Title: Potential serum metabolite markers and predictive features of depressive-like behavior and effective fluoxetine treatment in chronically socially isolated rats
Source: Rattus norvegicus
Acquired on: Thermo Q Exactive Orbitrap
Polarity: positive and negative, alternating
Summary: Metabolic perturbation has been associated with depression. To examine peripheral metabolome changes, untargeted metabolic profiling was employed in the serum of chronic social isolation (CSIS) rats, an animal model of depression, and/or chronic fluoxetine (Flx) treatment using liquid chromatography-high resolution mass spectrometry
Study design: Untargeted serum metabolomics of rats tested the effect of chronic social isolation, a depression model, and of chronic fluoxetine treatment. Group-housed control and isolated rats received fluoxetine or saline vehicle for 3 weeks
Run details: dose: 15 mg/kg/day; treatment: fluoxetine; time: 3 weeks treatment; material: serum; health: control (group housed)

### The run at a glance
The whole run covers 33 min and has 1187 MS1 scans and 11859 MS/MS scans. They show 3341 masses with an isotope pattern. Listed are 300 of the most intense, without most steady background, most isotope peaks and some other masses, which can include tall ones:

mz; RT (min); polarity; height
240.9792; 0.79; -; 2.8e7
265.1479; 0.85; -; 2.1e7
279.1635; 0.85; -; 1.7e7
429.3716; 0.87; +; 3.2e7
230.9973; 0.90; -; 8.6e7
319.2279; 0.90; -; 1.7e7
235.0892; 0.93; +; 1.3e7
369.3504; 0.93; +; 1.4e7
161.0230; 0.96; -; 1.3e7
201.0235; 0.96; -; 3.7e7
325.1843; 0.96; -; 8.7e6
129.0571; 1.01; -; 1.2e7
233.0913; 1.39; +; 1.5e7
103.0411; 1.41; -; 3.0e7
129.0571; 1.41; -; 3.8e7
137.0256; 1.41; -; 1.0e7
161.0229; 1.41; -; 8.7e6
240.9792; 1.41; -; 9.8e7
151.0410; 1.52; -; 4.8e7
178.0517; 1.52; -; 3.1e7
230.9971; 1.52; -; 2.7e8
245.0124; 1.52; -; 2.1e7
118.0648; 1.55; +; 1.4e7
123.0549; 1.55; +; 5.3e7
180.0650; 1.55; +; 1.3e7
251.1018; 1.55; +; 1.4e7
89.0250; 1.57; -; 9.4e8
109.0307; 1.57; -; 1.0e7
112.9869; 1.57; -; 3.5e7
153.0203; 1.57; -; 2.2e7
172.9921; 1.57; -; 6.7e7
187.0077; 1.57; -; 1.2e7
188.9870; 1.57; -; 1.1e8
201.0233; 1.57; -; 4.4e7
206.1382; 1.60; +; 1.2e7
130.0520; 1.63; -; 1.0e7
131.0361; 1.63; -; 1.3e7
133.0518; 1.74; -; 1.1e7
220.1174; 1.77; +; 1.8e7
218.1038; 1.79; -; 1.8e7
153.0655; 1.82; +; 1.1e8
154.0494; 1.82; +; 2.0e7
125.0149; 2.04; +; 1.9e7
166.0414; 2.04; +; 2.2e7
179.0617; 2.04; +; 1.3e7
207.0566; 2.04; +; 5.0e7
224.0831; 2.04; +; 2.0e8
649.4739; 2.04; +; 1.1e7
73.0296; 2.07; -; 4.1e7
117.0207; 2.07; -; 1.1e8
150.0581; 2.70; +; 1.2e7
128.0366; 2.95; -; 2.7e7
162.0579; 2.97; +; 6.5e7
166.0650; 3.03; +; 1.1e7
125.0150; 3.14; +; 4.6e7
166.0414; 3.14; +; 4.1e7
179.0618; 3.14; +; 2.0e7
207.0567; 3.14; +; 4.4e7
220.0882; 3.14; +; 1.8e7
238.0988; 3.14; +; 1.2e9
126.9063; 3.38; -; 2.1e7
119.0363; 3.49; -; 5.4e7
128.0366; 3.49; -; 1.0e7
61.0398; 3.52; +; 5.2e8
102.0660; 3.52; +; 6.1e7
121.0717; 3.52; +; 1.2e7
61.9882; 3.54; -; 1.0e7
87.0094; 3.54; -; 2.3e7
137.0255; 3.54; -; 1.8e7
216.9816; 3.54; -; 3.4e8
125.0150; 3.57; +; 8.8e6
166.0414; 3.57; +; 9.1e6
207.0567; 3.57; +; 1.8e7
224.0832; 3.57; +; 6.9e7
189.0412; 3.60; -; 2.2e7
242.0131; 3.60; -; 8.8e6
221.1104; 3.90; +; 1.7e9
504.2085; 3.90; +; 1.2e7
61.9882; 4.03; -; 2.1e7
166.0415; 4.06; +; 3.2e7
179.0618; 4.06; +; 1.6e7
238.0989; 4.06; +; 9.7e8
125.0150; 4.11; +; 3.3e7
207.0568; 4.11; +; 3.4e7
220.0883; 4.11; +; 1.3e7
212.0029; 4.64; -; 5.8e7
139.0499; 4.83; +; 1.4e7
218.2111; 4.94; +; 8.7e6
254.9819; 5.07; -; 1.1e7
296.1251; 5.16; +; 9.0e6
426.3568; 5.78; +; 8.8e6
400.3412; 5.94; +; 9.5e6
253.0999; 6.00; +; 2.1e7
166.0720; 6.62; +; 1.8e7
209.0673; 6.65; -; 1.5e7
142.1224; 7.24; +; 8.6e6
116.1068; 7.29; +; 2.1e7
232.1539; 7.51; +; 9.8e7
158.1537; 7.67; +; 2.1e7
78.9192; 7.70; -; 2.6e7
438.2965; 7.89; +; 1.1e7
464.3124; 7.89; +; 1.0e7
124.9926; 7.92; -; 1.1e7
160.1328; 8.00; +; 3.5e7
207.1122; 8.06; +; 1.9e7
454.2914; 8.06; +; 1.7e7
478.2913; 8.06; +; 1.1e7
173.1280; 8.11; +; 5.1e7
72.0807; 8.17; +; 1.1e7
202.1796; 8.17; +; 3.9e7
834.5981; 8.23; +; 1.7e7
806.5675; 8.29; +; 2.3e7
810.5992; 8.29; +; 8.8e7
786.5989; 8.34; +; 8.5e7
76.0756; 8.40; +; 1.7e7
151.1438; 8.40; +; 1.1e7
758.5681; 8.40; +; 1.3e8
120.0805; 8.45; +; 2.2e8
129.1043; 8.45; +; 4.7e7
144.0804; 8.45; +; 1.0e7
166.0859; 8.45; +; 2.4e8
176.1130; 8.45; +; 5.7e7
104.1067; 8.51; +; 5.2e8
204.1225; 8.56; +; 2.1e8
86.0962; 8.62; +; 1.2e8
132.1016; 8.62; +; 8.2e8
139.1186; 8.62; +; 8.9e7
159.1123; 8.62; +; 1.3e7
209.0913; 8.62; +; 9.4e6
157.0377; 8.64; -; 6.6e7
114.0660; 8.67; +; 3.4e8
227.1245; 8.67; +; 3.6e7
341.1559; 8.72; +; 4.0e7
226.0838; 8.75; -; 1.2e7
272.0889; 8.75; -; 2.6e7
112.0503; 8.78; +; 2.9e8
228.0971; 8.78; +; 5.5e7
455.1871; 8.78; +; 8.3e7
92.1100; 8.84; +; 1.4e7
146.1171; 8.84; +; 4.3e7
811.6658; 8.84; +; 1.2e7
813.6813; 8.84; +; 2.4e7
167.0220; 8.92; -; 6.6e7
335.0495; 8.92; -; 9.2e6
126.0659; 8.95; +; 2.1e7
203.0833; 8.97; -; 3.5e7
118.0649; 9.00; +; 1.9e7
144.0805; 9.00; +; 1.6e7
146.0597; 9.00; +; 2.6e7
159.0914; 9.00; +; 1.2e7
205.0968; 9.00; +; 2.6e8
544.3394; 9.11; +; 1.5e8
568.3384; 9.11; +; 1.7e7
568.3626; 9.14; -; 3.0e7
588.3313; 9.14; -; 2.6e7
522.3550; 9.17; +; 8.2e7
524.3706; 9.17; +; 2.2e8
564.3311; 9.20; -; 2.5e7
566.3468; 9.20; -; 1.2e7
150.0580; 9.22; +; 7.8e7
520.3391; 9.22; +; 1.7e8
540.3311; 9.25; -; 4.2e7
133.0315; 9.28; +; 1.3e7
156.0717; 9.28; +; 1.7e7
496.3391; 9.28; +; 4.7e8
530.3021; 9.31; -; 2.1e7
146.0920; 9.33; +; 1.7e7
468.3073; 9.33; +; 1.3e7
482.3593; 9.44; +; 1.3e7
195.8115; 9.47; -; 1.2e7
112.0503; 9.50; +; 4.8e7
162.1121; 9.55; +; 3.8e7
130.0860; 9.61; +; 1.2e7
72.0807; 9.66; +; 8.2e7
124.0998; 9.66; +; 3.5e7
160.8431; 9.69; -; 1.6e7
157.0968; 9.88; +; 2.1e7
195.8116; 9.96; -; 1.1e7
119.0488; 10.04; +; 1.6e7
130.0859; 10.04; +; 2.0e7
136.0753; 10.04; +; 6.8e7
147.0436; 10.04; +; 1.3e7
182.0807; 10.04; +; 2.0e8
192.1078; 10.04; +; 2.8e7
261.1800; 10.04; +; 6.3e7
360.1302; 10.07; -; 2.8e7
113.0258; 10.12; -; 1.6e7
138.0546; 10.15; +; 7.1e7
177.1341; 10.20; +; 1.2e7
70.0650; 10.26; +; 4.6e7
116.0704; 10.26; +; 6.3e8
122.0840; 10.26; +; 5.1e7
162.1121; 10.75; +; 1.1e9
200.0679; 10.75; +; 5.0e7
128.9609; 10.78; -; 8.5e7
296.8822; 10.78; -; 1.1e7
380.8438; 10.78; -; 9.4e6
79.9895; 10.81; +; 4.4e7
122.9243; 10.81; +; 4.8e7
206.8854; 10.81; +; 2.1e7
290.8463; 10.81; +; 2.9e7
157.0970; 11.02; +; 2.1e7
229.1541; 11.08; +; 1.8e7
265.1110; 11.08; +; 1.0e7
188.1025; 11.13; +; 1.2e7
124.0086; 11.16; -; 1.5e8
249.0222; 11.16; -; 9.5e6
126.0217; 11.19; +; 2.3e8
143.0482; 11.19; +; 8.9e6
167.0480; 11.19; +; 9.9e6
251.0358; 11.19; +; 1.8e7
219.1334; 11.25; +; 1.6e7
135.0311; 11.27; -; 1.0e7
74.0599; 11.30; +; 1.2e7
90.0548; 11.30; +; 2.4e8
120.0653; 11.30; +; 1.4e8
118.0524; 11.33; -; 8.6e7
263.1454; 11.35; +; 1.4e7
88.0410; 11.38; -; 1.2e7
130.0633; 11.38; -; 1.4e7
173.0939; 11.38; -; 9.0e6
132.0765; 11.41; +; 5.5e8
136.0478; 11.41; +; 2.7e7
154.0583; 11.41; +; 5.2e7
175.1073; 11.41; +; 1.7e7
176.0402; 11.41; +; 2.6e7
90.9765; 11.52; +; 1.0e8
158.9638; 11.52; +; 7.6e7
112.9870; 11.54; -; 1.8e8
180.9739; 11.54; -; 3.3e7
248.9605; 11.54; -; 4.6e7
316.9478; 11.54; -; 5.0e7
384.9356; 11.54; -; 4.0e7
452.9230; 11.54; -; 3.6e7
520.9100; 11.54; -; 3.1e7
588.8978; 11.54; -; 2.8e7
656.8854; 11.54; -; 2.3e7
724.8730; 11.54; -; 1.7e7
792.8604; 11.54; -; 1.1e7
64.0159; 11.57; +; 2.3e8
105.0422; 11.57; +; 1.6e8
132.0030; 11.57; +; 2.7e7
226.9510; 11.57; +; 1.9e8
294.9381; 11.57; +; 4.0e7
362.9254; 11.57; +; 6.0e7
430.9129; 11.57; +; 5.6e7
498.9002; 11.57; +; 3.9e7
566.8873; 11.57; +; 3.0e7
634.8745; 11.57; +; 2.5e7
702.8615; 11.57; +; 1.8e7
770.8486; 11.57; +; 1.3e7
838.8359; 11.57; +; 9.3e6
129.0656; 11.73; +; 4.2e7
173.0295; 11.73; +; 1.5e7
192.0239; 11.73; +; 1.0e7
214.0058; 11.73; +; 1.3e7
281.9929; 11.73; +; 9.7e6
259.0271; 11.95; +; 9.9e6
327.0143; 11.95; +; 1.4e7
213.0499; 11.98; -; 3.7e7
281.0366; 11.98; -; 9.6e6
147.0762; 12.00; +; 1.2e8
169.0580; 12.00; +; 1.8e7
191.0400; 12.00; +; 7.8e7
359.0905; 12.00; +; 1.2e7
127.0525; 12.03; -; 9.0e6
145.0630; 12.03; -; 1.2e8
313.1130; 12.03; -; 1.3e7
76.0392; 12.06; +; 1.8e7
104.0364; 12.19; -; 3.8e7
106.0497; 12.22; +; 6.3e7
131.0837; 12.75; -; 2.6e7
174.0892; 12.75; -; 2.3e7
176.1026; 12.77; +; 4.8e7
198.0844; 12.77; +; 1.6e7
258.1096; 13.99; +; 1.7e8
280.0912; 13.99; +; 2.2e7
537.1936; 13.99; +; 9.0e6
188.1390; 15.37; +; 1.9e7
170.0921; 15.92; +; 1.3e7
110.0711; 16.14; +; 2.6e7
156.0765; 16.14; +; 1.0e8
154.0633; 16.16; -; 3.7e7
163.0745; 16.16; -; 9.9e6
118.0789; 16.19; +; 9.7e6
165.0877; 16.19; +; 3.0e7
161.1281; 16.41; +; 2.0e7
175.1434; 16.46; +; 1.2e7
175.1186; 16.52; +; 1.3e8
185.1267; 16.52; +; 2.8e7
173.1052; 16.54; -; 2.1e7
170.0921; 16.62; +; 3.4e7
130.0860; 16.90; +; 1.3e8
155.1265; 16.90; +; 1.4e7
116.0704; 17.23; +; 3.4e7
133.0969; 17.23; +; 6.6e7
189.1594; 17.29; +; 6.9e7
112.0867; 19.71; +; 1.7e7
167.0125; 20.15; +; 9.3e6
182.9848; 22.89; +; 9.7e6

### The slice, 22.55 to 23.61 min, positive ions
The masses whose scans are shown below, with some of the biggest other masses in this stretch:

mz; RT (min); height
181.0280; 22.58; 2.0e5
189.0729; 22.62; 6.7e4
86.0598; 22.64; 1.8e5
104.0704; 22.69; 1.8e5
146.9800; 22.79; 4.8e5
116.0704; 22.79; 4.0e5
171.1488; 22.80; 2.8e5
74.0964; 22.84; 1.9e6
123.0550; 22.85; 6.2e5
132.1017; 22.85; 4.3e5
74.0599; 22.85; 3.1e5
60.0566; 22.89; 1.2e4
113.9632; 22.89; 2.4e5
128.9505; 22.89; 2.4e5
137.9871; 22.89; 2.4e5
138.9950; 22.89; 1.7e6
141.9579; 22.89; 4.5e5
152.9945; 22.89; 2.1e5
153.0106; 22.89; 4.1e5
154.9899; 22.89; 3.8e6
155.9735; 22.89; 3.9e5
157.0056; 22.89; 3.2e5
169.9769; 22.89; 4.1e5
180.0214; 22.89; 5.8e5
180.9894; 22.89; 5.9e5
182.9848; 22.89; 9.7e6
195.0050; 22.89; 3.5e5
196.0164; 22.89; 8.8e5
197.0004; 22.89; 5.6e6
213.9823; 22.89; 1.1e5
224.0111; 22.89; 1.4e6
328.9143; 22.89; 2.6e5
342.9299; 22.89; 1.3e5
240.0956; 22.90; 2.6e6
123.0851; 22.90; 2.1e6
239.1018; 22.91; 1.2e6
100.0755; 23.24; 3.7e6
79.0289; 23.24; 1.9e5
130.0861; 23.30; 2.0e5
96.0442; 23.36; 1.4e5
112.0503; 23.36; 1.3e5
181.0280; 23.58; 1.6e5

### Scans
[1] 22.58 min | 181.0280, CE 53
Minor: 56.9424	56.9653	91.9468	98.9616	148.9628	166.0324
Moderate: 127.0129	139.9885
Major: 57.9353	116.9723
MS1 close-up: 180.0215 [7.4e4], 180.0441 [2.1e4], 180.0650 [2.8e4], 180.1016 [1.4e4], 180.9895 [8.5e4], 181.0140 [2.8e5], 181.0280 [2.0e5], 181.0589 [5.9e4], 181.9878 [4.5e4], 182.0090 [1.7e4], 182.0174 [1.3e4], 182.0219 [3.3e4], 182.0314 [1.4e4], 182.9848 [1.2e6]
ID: Reads as inorganic or metal-containing ion. (p = 0.80) The spectrum may be mixed.

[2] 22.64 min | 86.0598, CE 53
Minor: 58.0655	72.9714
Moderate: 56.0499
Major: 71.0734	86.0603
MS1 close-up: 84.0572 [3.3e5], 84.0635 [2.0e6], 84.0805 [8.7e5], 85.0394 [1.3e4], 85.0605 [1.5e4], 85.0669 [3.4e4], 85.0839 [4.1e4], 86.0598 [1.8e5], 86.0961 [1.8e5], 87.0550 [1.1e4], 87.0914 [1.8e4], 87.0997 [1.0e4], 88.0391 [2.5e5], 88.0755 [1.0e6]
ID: Ion C4H8NO+, likely [M+H]+ of C4H7NO; structure open. The spectrum may be mixed.

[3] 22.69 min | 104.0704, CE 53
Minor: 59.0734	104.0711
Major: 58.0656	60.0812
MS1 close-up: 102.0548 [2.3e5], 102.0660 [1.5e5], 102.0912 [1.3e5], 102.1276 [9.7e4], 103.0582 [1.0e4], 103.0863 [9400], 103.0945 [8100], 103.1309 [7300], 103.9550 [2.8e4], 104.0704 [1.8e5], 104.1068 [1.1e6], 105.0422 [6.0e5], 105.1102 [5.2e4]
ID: Ion C4H10NO2+, likely [M+H]+ of C4H9NO2; structure open. (p = 0.74) The spectrum may be mixed.
Fragment ions: 58.0656 = C3H8N+; 60.0812 = C3H10N+; 104.0711 = C4H10NO2+ (precursor)

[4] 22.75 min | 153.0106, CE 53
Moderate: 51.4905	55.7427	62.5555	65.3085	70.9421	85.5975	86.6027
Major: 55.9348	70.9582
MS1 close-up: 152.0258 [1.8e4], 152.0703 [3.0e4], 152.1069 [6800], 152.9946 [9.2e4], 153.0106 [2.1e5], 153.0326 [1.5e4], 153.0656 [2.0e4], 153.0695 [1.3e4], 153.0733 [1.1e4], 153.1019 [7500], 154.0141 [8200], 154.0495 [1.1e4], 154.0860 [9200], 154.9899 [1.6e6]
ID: Reads as inorganic or metal-containing ion. A better scan would help confirm this. (p = 0.78)

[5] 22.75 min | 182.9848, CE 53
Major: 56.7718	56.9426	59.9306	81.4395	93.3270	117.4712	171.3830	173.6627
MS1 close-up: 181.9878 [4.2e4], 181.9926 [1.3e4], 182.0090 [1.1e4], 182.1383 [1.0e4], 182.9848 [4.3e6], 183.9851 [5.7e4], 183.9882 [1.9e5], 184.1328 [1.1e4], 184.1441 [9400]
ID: Reads as inorganic or metal-containing ion. A better scan would help confirm this. (p = 0.78)

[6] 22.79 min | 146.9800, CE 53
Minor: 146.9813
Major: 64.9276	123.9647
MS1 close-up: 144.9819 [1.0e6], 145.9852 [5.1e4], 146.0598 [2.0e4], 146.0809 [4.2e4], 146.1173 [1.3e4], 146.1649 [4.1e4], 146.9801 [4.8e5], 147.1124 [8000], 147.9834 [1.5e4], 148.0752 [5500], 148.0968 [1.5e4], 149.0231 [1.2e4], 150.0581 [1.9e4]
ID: Reads as inorganic or metal-containing ion. (p = 0.80)

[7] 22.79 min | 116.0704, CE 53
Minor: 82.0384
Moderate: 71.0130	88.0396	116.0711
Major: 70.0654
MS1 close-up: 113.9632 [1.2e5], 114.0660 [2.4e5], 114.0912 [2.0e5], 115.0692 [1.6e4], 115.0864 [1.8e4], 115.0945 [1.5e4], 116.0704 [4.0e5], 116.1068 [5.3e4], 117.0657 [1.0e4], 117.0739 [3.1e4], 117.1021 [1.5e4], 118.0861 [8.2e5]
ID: Tentatively Proline, O=C(O)C1CCCN1 (C5H9NO2, [M+H]+). (p = 0.59). Likely class: Carboxylic acids and derivatives.
Chance of each structure for C5H9NO2 [M+H]+: 0.59 Proline, O=C(O)C1CCCN1; 0.41 none of these
Fragment ions: 70.0654 = C4H8N+; 71.0130 = C3H3O2+; 88.0396 = C3H6NO2+; 116.0711 = C5H10NO2+ (precursor)

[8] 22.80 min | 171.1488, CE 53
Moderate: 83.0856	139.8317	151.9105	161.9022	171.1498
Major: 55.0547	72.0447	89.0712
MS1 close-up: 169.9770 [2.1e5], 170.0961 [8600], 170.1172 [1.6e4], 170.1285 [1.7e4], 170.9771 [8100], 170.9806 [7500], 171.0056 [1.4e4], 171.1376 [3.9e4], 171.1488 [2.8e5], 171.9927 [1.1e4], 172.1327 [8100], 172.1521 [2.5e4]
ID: Tentatively 3-Cyclohexyl-1,1-dimethylurea, CN(C)C(=O)NC1CCCCC1 (C9H18N2O, [M+H]+). (p = 0.51).
Chance of each structure for C9H18N2O [M+H]+: 0.51 3-Cyclohexyl-1,1-dimethylurea, CN(C)C(=O)NC1CCCCC1; 0.49 none of these
Fragment ions: 55.0547 = C4H7+; 72.0447 = C3H6NO+; 83.0856 = C6H11+; 89.0712 = C3H9N2O+; 171.1498 = C9H19N2O+ (precursor)

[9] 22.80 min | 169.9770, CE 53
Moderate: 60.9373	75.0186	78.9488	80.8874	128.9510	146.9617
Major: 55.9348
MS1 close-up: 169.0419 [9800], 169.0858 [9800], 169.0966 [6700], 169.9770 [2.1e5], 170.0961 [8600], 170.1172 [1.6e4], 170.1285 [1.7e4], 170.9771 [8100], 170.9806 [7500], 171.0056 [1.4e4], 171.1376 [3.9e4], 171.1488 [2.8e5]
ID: Reads as inorganic or metal-containing ion. (p = 0.80)

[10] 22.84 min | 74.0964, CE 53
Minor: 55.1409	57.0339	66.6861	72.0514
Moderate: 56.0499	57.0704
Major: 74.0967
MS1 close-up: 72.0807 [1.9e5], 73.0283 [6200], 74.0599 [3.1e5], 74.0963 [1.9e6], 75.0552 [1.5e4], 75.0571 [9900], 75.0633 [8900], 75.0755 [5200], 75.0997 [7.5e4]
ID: The ion is C4H12N+.

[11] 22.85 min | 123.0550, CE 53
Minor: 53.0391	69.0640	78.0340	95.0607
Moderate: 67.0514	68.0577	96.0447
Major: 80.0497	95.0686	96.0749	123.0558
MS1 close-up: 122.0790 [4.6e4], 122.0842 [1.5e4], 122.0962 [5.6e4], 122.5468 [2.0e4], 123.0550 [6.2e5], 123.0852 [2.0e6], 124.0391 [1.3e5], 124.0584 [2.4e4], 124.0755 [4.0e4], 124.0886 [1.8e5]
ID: The ion is C6H7N2O+. The spectrum may be mixed.

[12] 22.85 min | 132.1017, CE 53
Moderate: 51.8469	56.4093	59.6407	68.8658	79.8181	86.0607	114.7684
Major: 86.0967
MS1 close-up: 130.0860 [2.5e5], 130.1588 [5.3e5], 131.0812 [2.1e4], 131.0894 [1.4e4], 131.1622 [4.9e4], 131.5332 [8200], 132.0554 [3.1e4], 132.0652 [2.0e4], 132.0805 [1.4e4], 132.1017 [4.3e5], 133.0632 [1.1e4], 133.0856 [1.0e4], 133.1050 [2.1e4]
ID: Ion C6H14NO2+, likely [M+H]+ of C6H13NO2; structure open. (p = 0.99).
Chance of each structure for C6H13NO2 [M+H]+: 0.25 Leucine, CC(C)CC(N)C(=O)O; 0.06 Isoleucine, CCC(C)C(N)C(=O)O; 0.69 none of these
Fragment ions: 86.0607 = C4H8NO+; 86.0967 = C5H12N+

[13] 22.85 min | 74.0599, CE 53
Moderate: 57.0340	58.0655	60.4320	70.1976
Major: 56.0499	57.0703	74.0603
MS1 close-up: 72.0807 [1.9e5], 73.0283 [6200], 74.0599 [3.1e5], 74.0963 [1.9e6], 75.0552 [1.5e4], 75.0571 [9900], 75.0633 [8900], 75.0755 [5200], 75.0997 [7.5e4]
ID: Ion C3H8NO+, likely [M+H]+ of C3H7NO; structure open. The spectrum may be mixed.

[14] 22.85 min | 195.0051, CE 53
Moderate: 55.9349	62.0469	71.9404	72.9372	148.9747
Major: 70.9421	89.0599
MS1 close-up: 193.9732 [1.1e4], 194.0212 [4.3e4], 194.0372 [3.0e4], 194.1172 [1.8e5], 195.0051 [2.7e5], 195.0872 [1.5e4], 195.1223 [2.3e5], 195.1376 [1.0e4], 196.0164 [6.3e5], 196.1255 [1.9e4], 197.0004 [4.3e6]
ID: Reads as inorganic or metal-containing ion. (p = 0.80)

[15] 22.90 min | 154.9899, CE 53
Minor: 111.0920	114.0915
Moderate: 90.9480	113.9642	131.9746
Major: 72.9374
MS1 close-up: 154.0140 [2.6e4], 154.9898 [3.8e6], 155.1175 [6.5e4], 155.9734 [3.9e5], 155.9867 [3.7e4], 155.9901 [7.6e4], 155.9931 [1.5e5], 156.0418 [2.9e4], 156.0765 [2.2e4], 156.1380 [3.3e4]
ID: Reads as inorganic or metal-containing ion. (p = 0.80)

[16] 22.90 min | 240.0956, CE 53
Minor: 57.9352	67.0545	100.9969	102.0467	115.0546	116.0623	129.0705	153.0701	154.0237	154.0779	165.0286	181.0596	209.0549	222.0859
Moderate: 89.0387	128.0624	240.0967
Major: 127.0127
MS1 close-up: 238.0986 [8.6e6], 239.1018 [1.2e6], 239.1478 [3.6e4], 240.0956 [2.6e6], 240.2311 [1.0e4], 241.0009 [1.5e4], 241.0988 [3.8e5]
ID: The ion is C13H17ClNO+. The selected precursor is its M+2 isotope peak.

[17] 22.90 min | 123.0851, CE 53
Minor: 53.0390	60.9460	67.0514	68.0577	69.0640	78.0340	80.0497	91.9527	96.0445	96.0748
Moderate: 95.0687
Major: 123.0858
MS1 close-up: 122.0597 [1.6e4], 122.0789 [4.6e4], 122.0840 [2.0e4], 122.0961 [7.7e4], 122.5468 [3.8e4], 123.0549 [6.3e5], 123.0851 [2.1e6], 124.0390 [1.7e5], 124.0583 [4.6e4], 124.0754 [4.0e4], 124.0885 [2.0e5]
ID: Precursor loses HCN to 96.0748.

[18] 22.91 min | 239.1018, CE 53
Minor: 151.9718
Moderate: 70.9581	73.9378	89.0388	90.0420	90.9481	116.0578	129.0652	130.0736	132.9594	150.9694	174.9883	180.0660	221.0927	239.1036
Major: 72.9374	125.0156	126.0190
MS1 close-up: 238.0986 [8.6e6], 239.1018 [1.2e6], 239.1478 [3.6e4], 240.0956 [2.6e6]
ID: The ion is C13H17ClNO+. The selected precursor is its M+1 isotope peak.

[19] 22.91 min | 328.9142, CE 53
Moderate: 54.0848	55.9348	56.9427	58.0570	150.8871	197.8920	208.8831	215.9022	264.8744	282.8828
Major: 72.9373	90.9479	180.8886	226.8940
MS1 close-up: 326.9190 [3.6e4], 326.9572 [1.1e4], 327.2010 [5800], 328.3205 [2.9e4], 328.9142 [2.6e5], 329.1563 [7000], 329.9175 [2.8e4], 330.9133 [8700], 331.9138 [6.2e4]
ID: Reads as inorganic or metal-containing ion. (p = 0.80)

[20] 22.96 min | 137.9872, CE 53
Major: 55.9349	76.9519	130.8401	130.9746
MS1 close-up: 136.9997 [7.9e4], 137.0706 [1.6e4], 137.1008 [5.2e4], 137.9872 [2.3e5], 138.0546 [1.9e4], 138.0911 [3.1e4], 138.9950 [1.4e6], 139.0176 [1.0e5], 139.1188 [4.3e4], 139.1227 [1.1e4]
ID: Reads as inorganic or metal-containing ion. (p = 0.65)

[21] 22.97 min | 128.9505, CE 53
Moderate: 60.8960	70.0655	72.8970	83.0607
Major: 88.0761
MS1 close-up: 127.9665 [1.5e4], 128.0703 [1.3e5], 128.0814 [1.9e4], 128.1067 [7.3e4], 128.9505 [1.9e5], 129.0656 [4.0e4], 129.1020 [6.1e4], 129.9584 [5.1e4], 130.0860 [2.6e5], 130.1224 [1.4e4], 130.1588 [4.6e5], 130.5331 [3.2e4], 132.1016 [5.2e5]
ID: Not annotated.

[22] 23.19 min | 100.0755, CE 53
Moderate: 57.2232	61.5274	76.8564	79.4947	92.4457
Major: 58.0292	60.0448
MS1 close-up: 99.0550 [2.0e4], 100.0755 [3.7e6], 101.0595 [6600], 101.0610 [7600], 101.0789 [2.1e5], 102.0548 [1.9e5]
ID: The ion is C5H10NO+. (p = 0.99).
Fragment ions: 58.0292 = C2H4NO+; 60.0448 = C2H6NO+

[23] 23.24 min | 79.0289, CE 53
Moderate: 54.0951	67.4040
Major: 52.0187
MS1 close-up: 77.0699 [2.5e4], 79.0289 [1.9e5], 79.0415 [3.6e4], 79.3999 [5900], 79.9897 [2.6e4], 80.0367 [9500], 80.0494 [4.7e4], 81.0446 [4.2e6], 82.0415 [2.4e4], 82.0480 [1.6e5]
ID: The ion is C4H3N2+. A better scan would help confirm this. (p = 0.95).
Fragment ions: 52.0187 = C3H2N+

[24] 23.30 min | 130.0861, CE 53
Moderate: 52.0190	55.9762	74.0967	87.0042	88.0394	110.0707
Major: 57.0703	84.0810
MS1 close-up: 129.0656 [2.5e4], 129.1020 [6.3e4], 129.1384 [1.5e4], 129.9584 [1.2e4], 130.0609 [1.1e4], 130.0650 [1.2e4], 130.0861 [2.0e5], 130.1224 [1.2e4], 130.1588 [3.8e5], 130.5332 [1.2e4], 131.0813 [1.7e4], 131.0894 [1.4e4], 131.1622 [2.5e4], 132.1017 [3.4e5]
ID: Ion C6H12NO2+, likely [M+H]+ of C6H11NO2; structure open. (p = 0.90) The spectrum may be mixed.
Chance of each structure for C6H11NO2 [M+H]+: 0.21 Pipecolic acid, O=C(O)C1CCCCN1; 0.03 2-imino-4-methylpentanoic acid, CC(C)CC(=N)C(=O)O; 0.76 none of these
Fragment ions: 52.0190 = C3H2N+; 57.0703 = C4H9+; 74.0967 = C4H12N+; 84.0810 = C5H10N+; 88.0394 = C3H6NO2+

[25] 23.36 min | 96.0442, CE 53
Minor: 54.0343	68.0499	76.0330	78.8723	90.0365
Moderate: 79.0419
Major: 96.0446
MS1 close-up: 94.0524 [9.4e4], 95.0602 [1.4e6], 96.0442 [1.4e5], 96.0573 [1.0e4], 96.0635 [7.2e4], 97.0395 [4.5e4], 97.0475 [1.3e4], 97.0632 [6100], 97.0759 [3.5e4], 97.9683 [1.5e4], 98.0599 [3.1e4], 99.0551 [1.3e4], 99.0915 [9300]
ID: Ion C5H6NO+, likely [M+H]+ of C5H5NO; structure open. (p = 0.79).
Chance of each structure for C5H5NO [M+H]+: 0.30 Pyridine-N-oxide, [O-][n+]1ccccc1; 0.30 N-cyclopenta-2,4-dien-1-ylidenehydroxylamine, ON=C1C=CC=C1; 0.40 none of these
Fragment ions: 54.0343 = C3H4N+; 68.0499 = C4H6N+; 79.0419 = C5H5N+•; 96.0446 = C5H6NO+ (precursor)

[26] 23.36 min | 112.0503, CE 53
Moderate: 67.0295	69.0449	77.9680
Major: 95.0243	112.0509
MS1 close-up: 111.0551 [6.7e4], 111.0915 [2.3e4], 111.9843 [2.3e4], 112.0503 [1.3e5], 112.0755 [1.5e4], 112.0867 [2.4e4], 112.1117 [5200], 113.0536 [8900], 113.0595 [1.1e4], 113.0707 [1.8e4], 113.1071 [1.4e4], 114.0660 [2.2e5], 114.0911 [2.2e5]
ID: Ion C4H6N3O+, likely [M+H]+ of C4H5N3O; structure open. (p = 0.96).
Chance of each structure for C4H5N3O [M+H]+: 0.34 Cytosine, N=c1ccnc(O)[nH]1; 0.66 none of these
Fragment ions: 67.0295 = C3H3N2+; 69.0449 = C3H5N2+; 95.0243 = C4H3N2O+; 112.0509 = C4H6N3O+ (precursor)

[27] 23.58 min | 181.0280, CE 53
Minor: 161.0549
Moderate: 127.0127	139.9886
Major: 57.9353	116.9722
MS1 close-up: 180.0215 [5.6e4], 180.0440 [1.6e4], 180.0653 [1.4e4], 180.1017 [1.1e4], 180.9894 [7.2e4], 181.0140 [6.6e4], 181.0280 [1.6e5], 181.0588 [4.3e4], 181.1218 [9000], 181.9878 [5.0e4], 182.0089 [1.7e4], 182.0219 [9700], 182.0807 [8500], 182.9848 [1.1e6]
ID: Reads as inorganic or metal-containing ion. (p = 0.80) The spectrum may be mixed.

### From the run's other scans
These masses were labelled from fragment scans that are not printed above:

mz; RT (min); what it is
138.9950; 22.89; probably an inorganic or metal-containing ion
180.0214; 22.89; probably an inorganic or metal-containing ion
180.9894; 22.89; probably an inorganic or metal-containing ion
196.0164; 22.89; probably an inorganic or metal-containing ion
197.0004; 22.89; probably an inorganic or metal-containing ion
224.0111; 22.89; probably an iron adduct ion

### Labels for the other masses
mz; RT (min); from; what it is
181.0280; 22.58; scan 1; probably an inorganic or metal-containing ion
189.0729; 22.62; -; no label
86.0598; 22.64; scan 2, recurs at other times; probably C4H7NO [M+H]+ (the spectrum may be mixed) (perhaps background, or a peak's tail)
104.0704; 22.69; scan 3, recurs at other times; probably C4H9NO2 [M+H]+ (the spectrum may be mixed) (perhaps background, or a peak's tail)
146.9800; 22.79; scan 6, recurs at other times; probably an inorganic or metal-containing ion (perhaps background, or a peak's tail)
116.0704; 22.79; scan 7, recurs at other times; tentatively Proline, C5H9NO2 [M+H]+ (perhaps background, or a peak's tail)
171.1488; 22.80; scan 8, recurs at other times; tentatively 3-Cyclohexyl-1,1-dimethylurea, C9H18N2O [M+H]+ (perhaps background, or a peak's tail)
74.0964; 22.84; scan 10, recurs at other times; probably C4H12N+ (perhaps background, or a peak's tail)
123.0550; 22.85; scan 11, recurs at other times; probably C6H7N2O+ (the spectrum may be mixed) (perhaps background, or a peak's tail)
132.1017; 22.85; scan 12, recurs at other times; probably C6H13NO2 [M+H]+ (perhaps background, or a peak's tail)
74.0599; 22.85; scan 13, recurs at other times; probably C3H7NO [M+H]+ (the spectrum may be mixed) (perhaps background, or a peak's tail)
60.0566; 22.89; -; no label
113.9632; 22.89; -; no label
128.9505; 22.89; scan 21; no label
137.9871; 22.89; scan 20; probably an inorganic or metal-containing ion
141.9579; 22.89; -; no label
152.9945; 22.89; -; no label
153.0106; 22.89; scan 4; probably an inorganic or metal-containing ion
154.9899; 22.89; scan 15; probably an inorganic or metal-containing ion
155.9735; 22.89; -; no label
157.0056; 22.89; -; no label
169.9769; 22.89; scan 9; probably an inorganic or metal-containing ion
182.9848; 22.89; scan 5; probably an inorganic or metal-containing ion
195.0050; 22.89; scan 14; probably an inorganic or metal-containing ion
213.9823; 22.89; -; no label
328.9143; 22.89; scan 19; probably an inorganic or metal-containing ion
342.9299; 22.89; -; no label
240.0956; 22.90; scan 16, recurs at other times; perhaps an isotope peak of C13H17ClNO+ (perhaps background, or a peak's tail)
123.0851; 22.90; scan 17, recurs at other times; no label (perhaps background, or a peak's tail)
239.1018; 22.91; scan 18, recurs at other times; perhaps an isotope peak of C13H17ClNO+ (perhaps background, or a peak's tail)
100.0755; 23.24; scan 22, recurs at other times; C5H10NO+ (perhaps background, or a peak's tail)
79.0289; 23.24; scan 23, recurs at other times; probably C4H3N2+ (perhaps background, or a peak's tail)
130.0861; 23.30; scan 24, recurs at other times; probably C6H11NO2 [M+H]+ (the spectrum may be mixed) (perhaps background, or a peak's tail)
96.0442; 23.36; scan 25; probably C5H5NO [M+H]+
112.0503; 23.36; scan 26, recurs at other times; probably C4H5N3O [M+H]+ (perhaps background, or a peak's tail)
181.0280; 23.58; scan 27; probably an inorganic or metal-containing ion